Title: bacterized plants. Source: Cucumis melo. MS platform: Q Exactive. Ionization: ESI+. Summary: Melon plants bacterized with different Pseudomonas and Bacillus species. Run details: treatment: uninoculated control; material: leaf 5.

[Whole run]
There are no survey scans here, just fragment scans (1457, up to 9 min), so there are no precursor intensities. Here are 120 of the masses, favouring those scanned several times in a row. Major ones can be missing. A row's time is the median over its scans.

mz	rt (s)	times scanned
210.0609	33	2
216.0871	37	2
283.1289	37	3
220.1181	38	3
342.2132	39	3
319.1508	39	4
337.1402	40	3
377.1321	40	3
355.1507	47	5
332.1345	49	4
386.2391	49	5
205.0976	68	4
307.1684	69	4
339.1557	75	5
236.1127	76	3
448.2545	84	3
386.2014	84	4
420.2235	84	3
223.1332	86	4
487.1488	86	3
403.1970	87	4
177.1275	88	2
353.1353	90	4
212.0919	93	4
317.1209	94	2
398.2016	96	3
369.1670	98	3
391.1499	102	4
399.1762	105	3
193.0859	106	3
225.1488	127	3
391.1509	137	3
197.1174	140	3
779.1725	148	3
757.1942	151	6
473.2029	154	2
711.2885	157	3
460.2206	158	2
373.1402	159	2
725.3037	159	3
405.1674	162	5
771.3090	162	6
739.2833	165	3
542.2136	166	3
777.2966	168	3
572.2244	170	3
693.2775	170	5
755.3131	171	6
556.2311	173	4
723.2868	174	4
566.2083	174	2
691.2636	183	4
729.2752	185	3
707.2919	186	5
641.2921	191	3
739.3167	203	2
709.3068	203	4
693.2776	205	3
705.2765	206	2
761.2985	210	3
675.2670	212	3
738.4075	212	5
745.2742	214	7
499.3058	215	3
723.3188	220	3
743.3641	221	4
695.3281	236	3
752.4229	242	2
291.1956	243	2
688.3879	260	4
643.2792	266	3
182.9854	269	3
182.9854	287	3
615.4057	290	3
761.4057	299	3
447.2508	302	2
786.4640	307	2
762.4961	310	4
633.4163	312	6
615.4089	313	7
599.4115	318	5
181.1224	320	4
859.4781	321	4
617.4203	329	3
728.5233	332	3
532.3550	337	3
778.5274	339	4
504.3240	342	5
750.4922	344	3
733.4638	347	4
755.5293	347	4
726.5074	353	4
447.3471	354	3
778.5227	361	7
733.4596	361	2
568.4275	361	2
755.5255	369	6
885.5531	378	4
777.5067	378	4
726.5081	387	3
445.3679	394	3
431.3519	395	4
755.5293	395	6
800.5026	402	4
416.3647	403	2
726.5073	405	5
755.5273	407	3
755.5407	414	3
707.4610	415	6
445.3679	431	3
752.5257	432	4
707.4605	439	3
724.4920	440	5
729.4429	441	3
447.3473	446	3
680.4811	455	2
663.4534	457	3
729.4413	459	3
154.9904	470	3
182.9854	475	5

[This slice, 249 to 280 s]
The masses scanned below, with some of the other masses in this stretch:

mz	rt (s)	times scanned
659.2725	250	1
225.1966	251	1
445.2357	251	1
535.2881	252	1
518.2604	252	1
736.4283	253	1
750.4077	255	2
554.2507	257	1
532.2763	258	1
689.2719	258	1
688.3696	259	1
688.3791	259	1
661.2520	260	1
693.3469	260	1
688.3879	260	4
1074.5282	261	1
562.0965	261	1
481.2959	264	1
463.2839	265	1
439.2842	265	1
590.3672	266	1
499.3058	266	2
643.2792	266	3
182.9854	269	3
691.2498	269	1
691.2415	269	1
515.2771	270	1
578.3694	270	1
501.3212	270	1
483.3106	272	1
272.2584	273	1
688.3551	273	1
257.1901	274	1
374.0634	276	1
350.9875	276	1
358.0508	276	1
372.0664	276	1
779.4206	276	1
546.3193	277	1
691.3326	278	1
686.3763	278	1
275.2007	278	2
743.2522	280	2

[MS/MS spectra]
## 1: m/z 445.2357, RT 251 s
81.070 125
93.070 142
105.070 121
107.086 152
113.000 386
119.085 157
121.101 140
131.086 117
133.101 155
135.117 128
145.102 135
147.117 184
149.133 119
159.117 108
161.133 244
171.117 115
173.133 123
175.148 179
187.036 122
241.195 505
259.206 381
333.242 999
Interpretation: C22H38O7P+; most likely C22H37O7P as [M+H]+. No structure assigned. Estimated probability 0.85.
Peak formulas, by exact mass: 333.242: C21H33O3+ | 259.206: C18H27O+ | 241.195: C18H25+ | 187.036: C4H12O6P+ | 175.148: C13H19+ | 173.133: C13H17+ | 171.117: C13H15+ | 161.133: C12H17+ | 159.117: C12H15+ | 149.133: C11H17+ | 147.117: C11H15+ | 145.102: C11H13+ | 135.117: C10H15+ | 133.101: C10H13+ | 131.086: C10H11+ | 121.101: C9H13+ | 119.085: C9H11+ | 113.000: CH6O4P+ | 107.086: C8H11+ | 105.070: C8H9+ | 93.070: C7H9+ | 81.070: C6H9+
Ranked candidates for C22H37O7P [M+H]+: CCC=CCC=CCC=CCC=CCCCCC(=O)OCC(O)COP(=O)(O)OC (in silico), p=0.08 | CCC=CCC=CCC=CCC=CCCCCC(=O)OC(CO)COP(=O)(O)OC (in silico), p=0.03 | not listed, p=0.89

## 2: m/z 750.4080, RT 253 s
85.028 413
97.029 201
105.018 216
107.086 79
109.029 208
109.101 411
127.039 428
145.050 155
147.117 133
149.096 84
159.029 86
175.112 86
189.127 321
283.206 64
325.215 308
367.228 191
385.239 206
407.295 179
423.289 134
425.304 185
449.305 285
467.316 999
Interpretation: C39H60NO13+; most likely C39H56O13 as [M+NH4]+. No structure assigned. Estimated probability 0.80.
Peak formulas, by exact mass: 467.316: C30H43O4+ | 449.305: C30H41O3+ | 425.304: C28H41O3+ | 423.289: C28H39O3+ | 407.295: C28H39O2+ | 385.239: C24H33O4+ | 367.228: C24H31O3+ | 325.215: C22H29O2+ | 283.206: C20H27O+ | 189.127: C13H17O+ | 175.112: C12H15O+ | 159.029: C6H7O5+ | 149.096: C10H13O+ | 147.117: C11H15+ | 145.050: C6H9O4+ | 127.039: C6H7O3+ | 109.101: C8H13+ | 109.029: C6H5O2+ | 107.086: C8H11+ | 105.018: C3H5O4+ | 97.029: C5H5O2+ | 85.028: C4H5O2+
Ranked candidates for C39H56O13 [M+NH4]+: CC(C)=CC1CC(C)(O)C2C(CC3(C)C4CC=C5C(CC(OC6OC(COC(=O)CC(=O)O)C(O)C(O)C6O)C(=O)C5(C)C)C4(C)C(=O)CC23C)O1 (in silico), p=0.17 | not listed, p=0.83

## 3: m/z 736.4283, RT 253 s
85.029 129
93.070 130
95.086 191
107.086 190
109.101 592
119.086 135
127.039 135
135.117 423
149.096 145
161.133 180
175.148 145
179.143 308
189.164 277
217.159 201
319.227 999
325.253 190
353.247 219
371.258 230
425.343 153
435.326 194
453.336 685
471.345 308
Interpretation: C39H62NO12+; most likely C39H58O12 as [M+NH4]+. No structure assigned. Estimated probability 0.87.
Peak formulas, by exact mass: 471.345: C30H47O4+ | 453.336: C30H45O3+ | 435.326: C30H43O2+ | 425.343: C29H45O2+ | 371.258: C24H35O3+ | 353.247: C24H33O2+ | 325.253: C23H33O+ | 319.227: C20H31O3+ | 217.159: C15H21O+ | 189.164: C14H21+ | 179.143: C12H19O+ | 175.148: C13H19+ | 161.133: C12H17+ | 149.096: C10H13O+ | 135.117: C10H15+ | 127.039: C6H7O3+ | 119.086: C9H11+ | 109.101: C8H13+ | 107.086: C8H11+ | 95.086: C7H11+ | 93.070: C7H9+ | 85.029: C4H5O2+

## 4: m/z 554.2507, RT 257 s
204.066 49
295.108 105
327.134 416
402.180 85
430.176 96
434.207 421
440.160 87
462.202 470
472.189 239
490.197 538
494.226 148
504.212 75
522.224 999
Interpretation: Tentative formulas, best first: C29H36N3O8+, score 0.22. Mass differences fit CH4O to 522.224.

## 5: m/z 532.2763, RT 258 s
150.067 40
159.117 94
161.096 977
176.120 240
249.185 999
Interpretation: Tentative formulas, best first: C25H42NO11+, score 0.79. The first would be C25H38O11 as [M+NH4]+. Under C25H42NO11+: fragment formulas: 249.185 C16H25O2+, 161.096 C11H13O+, 159.117 C12H15+.

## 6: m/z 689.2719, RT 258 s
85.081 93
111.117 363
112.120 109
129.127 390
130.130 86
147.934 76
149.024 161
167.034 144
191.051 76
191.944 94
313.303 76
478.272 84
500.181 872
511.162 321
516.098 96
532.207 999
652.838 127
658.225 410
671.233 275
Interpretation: Small ions: 129.127 C8H17O+, 111.117 C8H15+.

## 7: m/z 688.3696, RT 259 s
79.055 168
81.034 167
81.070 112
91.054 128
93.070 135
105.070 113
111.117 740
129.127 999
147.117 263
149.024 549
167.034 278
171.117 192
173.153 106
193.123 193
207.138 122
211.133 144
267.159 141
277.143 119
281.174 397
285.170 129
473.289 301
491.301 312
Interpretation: Tentative formulas, best first: C37H54NO11+, score 0.61. The first would be C37H50O11 as [M+NH4]+. Under C37H54NO11+: peaks explained: 491.301 C28H43O7+, 473.289 C28H41O6+, 285.170 C15H25O5+, 281.174 C16H25O4+, 277.143 C16H21O4+, 267.159 C15H23O4+, 211.133 C12H19O3+, 207.138 C13H19O2+, 193.123 C12H17O2+, 173.153 C10H21O2+, 171.117 C13H15+, 167.034 C8H7O4+, 149.024 C8H5O3+, 147.117 C11H15+, 129.127 C8H17O+, 111.117 C8H15+, 105.070 C8H9+, 93.070 C7H9+, 91.054 C7H7+, 81.070 C6H9+, 81.034 C5H5O+, 79.055 C6H7+.

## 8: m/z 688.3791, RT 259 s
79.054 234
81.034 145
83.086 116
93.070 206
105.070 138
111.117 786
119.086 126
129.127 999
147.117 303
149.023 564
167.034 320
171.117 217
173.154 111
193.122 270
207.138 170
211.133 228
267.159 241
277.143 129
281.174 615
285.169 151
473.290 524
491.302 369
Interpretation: Small ions: 173.154 C10H21O2+, 171.117 C13H15+, 147.117 C11H15+, 129.127 C8H17O+, 119.086 C9H11+, 111.117 C8H15+, 105.070 C8H9+, 93.070 C7H9+, 83.086 C6H11+, 81.034 C5H5O+, 79.054 C6H7+.

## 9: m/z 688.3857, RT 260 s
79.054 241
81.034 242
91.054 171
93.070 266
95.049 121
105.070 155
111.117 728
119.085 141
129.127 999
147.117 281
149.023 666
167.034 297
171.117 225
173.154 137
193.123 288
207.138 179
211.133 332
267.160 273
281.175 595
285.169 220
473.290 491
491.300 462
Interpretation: Tentative formulas, best first: C41H54NO8+, score 0.43. Small ions: 173.154 C10H21O2+, 171.117 C13H15+, 147.117 C11H15+, 129.127 C8H17O+, 119.085 C9H11+, 111.117 C8H15+, 105.070 C8H9+, 95.049 C6H7O+, 93.070 C7H9+, 91.054 C7H7+, 81.034 C5H5O+, 79.054 C6H7+.

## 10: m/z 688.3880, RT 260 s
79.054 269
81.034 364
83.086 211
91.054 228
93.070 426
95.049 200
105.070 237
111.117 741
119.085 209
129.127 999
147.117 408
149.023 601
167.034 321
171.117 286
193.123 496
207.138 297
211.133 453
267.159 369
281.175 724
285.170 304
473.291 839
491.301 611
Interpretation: C34H58NO13+; most likely C34H54O13 as [M+NH4]+. No structure assigned. A better scan would help confirm this. Estimated probability 0.76.
Peak formulas, by exact mass: 491.301: C28H43O7+ | 285.170: C15H25O5+ | 281.175: C16H25O4+ | 267.159: C15H23O4+ | 211.133: C12H19O3+ | 207.138: C13H19O2+ | 193.123: C12H17O2+ | 171.117: C13H15+ | 167.034: C8H7O4+ | 149.023: C8H5O3+ | 147.117: C11H15+ | 129.127: C8H17O+ | 119.085: C9H11+ | 111.117: C8H15+ | 105.070: C8H9+ | 95.049: C6H7O+ | 93.070: C7H9+ | 91.054: C7H7+ | 83.086: C6H11+ | 81.034: C5H5O+ | 79.054: C6H7+

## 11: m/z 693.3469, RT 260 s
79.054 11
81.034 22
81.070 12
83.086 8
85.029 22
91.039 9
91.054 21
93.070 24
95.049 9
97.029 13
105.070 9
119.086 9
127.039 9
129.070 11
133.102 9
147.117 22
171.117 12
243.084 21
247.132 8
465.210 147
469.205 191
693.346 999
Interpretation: Tentative composition C34H54NaO13+. Estimated probability 0.63.
Peak formulas, by exact mass: 693.346: C34H54NaO13+ precursor | 469.205: C21H34NaO10+ | 465.210: C22H34NaO9+ | 243.084: C9H16NaO6+ | 171.117: C13H15+ | 147.117: C11H15+ | 133.102: C10H13+ | 129.070: C10H9+ | 127.039: C6H7O3+ | 119.086: C9H11+ | 105.070: C8H9+ | 97.029: C5H5O2+ | 95.049: C6H7O+ | 93.070: C7H9+ | 91.054: C7H7+ | 91.039: C3H7O3+ | 85.029: C4H5O2+ | 83.086: C6H11+ | 81.070: C6H9+ | 81.034: C5H5O+ | 79.054: C6H7+

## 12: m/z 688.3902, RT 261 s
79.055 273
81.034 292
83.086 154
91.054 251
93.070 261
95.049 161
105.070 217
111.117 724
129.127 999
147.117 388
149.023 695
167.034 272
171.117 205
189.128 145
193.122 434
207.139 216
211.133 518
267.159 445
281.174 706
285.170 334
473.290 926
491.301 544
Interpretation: C34H58NO13+; most likely C34H54O13 as [M+NH4]+. No structure assigned. A better scan would help confirm this. Estimated probability 0.79.
Peak formulas, by exact mass: 491.301: C28H43O7+ | 285.170: C15H25O5+ | 281.174: C16H25O4+ | 267.159: C15H23O4+ | 211.133: C12H19O3+ | 207.139: C13H19O2+ | 193.122: C12H17O2+ | 189.128: C13H17O+ | 171.117: C13H15+ | 167.034: C8H7O4+ | 149.023: C8H5O3+ | 147.117: C11H15+ | 129.127: C8H17O+ | 111.117: C8H15+ | 105.070: C8H9+ | 95.049: C6H7O+ | 93.070: C7H9+ | 91.054: C7H7+ | 83.086: C6H11+ | 81.034: C5H5O+ | 79.055: C6H7+

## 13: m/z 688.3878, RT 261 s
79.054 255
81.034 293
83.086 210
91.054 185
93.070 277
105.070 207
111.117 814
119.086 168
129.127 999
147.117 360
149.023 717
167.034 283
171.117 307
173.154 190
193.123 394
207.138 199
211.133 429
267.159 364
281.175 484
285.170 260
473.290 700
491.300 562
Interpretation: Tentative composition C34H58NO13+. A better scan would help confirm this. Estimated probability 0.73.
Peak formulas, by exact mass: 491.300: C28H43O7+ | 285.170: C15H25O5+ | 281.175: C16H25O4+ | 267.159: C15H23O4+ | 211.133: C12H19O3+ | 207.138: C13H19O2+ | 193.123: C12H17O2+ | 173.154: C10H21O2+ | 171.117: C13H15+ | 167.034: C8H7O4+ | 149.023: C8H5O3+ | 147.117: C11H15+ | 129.127: C8H17O+ | 119.086: C9H11+ | 111.117: C8H15+ | 105.070: C8H9+ | 93.070: C7H9+ | 91.054: C7H7+ | 83.086: C6H11+ | 81.034: C5H5O+ | 79.054: C6H7+

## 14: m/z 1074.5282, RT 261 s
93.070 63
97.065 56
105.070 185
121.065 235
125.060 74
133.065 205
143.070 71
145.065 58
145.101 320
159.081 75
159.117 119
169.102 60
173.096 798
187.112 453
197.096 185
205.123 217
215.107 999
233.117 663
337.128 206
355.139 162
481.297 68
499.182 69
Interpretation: Small ions: 169.102 C13H13+, 159.117 C12H15+, 145.101 C11H13+, 143.070 C7H11O3+, 125.060 C7H9O2+, 121.065 C8H9O+, 105.070 C8H9+, 97.065 C6H9O+, 93.070 C7H9+.

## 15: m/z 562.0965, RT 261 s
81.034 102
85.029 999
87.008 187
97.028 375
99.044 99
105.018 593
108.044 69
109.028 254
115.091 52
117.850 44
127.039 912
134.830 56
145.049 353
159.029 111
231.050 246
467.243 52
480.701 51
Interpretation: Tentative formulas, best first: C28H20NO12+, score 0.12. Small ions: 159.029 C6H7O5+, 127.039 C6H7O3+, 109.028 C6H5O2+, 108.044 C6H6NO+, 105.018 C3H5O4+, 99.044 C5H7O2+, 97.028 C5H5O2+, 87.008 C3H3O3+, 85.029 C4H5O2+, 81.034 C5H5O+.

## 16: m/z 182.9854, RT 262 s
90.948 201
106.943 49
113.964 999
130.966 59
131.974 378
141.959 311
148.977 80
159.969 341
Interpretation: Likely inorganic or metal-containing ion. Estimated probability 0.80.

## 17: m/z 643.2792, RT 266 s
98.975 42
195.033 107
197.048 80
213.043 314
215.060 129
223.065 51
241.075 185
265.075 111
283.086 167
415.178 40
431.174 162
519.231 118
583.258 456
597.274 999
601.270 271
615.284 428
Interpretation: Mass differences fit CO to 615.284, C2H2O to 601.270, CH2O2 to 597.274, C2H4O2 to 583.258.

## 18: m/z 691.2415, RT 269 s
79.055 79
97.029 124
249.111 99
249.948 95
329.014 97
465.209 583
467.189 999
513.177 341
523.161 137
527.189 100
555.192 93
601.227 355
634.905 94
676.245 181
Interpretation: Small ions: 97.029 C5H5O2+, 79.055 C6H7+.

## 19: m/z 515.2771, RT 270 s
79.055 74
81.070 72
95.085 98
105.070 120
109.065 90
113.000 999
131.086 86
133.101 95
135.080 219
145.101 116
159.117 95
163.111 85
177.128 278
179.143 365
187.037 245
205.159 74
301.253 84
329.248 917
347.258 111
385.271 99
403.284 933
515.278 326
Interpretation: Tentative formulas, best first: C26H44O8P+, score 0.40. Small ions: 159.117 C12H15+, 145.101 C11H13+, 135.080 C9H11O+, 133.101 C10H13+, 131.086 C10H11+, 109.065 C7H9O+, 105.070 C8H9+, 95.085 C7H11+, 81.070 C6H9+, 79.055 C6H7+.

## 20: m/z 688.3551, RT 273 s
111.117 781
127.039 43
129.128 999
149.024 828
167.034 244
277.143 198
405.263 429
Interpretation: Tentative formulas, best first: C33H54NO14+, score 0.70. The first would be C33H50O14 as [M+NH4]+. Under C33H54NO14+: assigned ions: 405.263 C24H37O5+, 277.143 C16H21O4+, 167.034 C8H7O4+, 149.024 C8H5O3+, 129.128 C8H17O+, 127.039 C6H7O3+, 111.117 C8H15+.

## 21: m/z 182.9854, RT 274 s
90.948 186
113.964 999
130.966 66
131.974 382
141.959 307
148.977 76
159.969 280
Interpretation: Likely inorganic or metal-containing ion. Estimated probability 0.80.

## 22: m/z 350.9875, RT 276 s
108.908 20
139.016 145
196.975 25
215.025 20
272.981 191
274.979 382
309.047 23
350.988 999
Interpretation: Likely inorganic or metal-containing ion. Estimated probability 0.80.

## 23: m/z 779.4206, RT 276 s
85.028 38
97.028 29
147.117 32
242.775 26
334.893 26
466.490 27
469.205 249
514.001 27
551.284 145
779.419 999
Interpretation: Small ions: 147.117 C11H15+, 85.028 C4H5O2+.

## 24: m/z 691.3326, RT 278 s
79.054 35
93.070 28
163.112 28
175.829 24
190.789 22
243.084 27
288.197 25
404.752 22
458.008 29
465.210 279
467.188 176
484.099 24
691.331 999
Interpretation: Tentative composition C34H52NaO13+. Estimated probability 0.53.
Peak formulas, by exact mass: 691.331: C34H52NaO13+ precursor | 467.188: C21H32NaO10+ | 465.210: C22H34NaO9+ | 243.084: C9H16NaO6+ | 163.112: C11H15O+ | 93.070: C7H9+ | 79.054: C6H7+

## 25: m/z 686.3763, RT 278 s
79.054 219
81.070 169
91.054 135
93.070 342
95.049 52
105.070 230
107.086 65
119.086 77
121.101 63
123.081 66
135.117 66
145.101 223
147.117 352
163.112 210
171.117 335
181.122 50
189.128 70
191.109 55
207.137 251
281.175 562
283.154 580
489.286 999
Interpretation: C34H56NO13+; most likely C34H52O13 as [M+NH4]+. No structure assigned. Estimated probability 0.89.
Peak formulas, by exact mass: 489.286: C28H41O7+ | 283.154: C15H23O5+ | 281.175: C16H25O4+ | 207.137: C13H19O2+ | 189.128: C13H17O+ | 181.122: C11H17O2+ | 171.117: C13H15+ | 163.112: C11H15O+ | 147.117: C11H15+ | 145.101: C11H13+ | 135.117: C10H15+ | 123.081: C8H11O+ | 121.101: C9H13+ | 119.086: C9H11+ | 107.086: C8H11+ | 105.070: C8H9+ | 95.049: C6H7O+ | 93.070: C7H9+ | 91.054: C7H7+ | 81.070: C6H9+ | 79.054: C6H7+

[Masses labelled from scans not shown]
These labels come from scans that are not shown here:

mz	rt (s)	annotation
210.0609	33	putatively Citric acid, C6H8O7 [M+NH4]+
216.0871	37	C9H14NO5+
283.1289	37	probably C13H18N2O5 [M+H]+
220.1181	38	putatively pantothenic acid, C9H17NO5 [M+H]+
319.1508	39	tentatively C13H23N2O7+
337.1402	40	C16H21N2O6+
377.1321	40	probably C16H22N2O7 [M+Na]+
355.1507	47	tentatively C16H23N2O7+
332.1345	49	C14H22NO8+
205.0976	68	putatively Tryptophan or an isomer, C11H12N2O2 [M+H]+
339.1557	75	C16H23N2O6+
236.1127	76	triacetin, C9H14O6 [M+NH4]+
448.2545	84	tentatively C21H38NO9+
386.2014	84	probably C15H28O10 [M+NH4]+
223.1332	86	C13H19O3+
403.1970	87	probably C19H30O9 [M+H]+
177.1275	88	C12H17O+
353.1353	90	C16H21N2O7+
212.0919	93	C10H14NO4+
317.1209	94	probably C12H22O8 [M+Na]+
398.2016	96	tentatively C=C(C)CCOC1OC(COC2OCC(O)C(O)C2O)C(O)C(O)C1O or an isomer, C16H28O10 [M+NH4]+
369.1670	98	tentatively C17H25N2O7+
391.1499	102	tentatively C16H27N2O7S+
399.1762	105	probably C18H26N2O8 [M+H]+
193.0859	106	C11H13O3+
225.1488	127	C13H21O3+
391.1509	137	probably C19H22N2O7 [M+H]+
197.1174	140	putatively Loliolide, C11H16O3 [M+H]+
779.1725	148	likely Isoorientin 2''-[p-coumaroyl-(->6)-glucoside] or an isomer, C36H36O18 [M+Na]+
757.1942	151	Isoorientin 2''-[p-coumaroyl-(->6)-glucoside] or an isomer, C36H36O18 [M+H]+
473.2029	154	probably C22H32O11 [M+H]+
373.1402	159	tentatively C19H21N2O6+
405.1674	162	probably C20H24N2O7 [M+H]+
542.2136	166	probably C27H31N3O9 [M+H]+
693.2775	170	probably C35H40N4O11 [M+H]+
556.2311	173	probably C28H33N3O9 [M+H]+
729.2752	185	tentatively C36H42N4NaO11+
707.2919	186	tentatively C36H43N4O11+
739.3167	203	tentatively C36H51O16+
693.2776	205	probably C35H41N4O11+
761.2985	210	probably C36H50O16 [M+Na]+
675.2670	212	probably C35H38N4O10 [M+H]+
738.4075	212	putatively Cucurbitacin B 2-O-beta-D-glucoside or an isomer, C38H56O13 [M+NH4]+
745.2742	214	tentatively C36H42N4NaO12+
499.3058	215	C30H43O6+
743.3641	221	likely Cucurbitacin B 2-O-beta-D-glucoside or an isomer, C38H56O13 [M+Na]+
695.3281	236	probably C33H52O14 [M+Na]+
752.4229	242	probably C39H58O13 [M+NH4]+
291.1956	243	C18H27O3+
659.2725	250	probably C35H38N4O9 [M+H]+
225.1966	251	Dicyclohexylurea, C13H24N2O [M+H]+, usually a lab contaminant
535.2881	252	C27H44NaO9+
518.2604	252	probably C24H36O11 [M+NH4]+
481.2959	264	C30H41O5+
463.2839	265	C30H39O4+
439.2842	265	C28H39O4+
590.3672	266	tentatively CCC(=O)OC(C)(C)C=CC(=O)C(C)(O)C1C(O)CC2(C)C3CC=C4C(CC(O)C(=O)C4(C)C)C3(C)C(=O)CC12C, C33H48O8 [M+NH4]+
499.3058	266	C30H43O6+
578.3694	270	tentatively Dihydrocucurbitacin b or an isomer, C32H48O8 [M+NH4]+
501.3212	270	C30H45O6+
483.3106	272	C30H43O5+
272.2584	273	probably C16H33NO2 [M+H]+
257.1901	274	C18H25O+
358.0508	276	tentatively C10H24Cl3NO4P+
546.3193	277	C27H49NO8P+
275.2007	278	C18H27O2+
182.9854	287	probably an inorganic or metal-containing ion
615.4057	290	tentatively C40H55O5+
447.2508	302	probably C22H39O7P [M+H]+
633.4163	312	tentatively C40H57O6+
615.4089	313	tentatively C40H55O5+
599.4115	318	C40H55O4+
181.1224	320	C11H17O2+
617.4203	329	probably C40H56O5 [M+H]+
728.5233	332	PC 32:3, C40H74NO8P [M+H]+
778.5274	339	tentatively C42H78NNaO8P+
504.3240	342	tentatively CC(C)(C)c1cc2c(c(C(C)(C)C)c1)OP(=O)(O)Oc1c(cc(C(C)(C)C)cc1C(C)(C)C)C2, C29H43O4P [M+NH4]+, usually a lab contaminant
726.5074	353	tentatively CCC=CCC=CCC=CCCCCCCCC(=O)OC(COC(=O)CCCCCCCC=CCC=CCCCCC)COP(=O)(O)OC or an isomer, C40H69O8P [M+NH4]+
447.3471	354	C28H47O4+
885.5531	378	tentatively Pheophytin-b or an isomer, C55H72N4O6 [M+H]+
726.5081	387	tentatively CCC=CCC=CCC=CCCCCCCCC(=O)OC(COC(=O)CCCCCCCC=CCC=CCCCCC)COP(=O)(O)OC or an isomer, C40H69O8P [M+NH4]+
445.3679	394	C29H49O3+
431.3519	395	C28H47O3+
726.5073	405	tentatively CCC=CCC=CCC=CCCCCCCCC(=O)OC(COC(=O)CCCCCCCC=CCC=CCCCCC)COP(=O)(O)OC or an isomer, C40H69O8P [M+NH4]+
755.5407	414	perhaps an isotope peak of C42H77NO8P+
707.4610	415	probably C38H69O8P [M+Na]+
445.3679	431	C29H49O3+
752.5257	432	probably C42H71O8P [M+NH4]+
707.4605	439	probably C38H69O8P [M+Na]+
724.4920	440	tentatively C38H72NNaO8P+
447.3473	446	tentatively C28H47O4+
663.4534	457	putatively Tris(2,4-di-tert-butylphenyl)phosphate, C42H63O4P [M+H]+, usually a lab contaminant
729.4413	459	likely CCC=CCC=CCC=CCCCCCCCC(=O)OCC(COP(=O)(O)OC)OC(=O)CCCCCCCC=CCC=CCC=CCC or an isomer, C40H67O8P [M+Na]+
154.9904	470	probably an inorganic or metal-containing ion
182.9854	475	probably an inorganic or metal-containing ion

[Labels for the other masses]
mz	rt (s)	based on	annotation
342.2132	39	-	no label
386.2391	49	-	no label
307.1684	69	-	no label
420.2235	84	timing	probably [M+NH4]+ of the molecule that gives 403.1970 (C19H30O9)
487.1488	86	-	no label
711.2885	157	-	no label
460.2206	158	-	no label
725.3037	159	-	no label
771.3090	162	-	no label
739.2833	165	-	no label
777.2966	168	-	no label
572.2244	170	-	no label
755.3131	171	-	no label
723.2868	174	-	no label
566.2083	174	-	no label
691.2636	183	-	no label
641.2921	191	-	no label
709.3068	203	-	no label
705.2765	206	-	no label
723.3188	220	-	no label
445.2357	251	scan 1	probably C22H37O7P [M+H]+
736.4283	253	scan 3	probably C39H58O12 [M+NH4]+
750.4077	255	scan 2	probably C39H56O13 [M+NH4]+
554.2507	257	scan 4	no label
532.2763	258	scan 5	no label
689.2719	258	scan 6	no label
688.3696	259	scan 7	no label
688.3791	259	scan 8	no label
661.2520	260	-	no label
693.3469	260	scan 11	tentatively C34H54NaO13+
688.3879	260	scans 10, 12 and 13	probably C34H54O13 [M+NH4]+
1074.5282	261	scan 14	no label
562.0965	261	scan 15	no label
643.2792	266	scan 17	no label
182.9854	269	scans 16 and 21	probably an inorganic or metal-containing ion
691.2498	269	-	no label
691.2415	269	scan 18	no label
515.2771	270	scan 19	no label
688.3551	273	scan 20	no label
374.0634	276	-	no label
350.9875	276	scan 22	probably an inorganic or metal-containing ion
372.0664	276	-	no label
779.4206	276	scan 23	no label
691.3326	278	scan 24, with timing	probably [M+Na]+ of the molecule that gives 686.3763 (C34H52O13)
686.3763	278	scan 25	probably C34H52O13 [M+NH4]+
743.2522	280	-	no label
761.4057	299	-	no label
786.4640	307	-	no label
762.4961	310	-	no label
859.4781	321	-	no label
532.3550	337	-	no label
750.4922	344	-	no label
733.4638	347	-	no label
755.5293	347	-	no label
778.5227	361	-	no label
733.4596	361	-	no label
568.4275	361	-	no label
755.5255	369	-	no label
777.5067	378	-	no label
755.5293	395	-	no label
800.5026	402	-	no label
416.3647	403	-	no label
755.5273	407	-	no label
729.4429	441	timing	probably [M+2Na-H]+ of the molecule that gives 707.4605 (C38H69O8P)
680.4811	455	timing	probably [M+NH4]+ of the molecule that gives 663.4534 (putatively Tris(2,4-di-tert-butylphenyl)phosphate), usually a lab contaminant

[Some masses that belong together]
- At 87 s, 2 masses probably come from one molecule, C19H30O9: 403.1970 [M+H]+ and 420.2235 [M+NH4]+.
- At 278 s, 2 masses probably come from one molecule, C34H52O13: 686.3763 [M+NH4]+ and 691.3326 [M+Na]+.
- At 439 s, 2 masses probably come from one molecule, C38H69O8P: 707.4605 [M+Na]+ and 729.4429 [M+2Na-H]+.
- At 457 s, 2 masses probably come from one molecule, putatively Tris(2,4-di-tert-butylphenyl)phosphate (C42H63O4P), usually a lab contaminant: 663.4534 [M+H]+ and 680.4811 [M+NH4]+.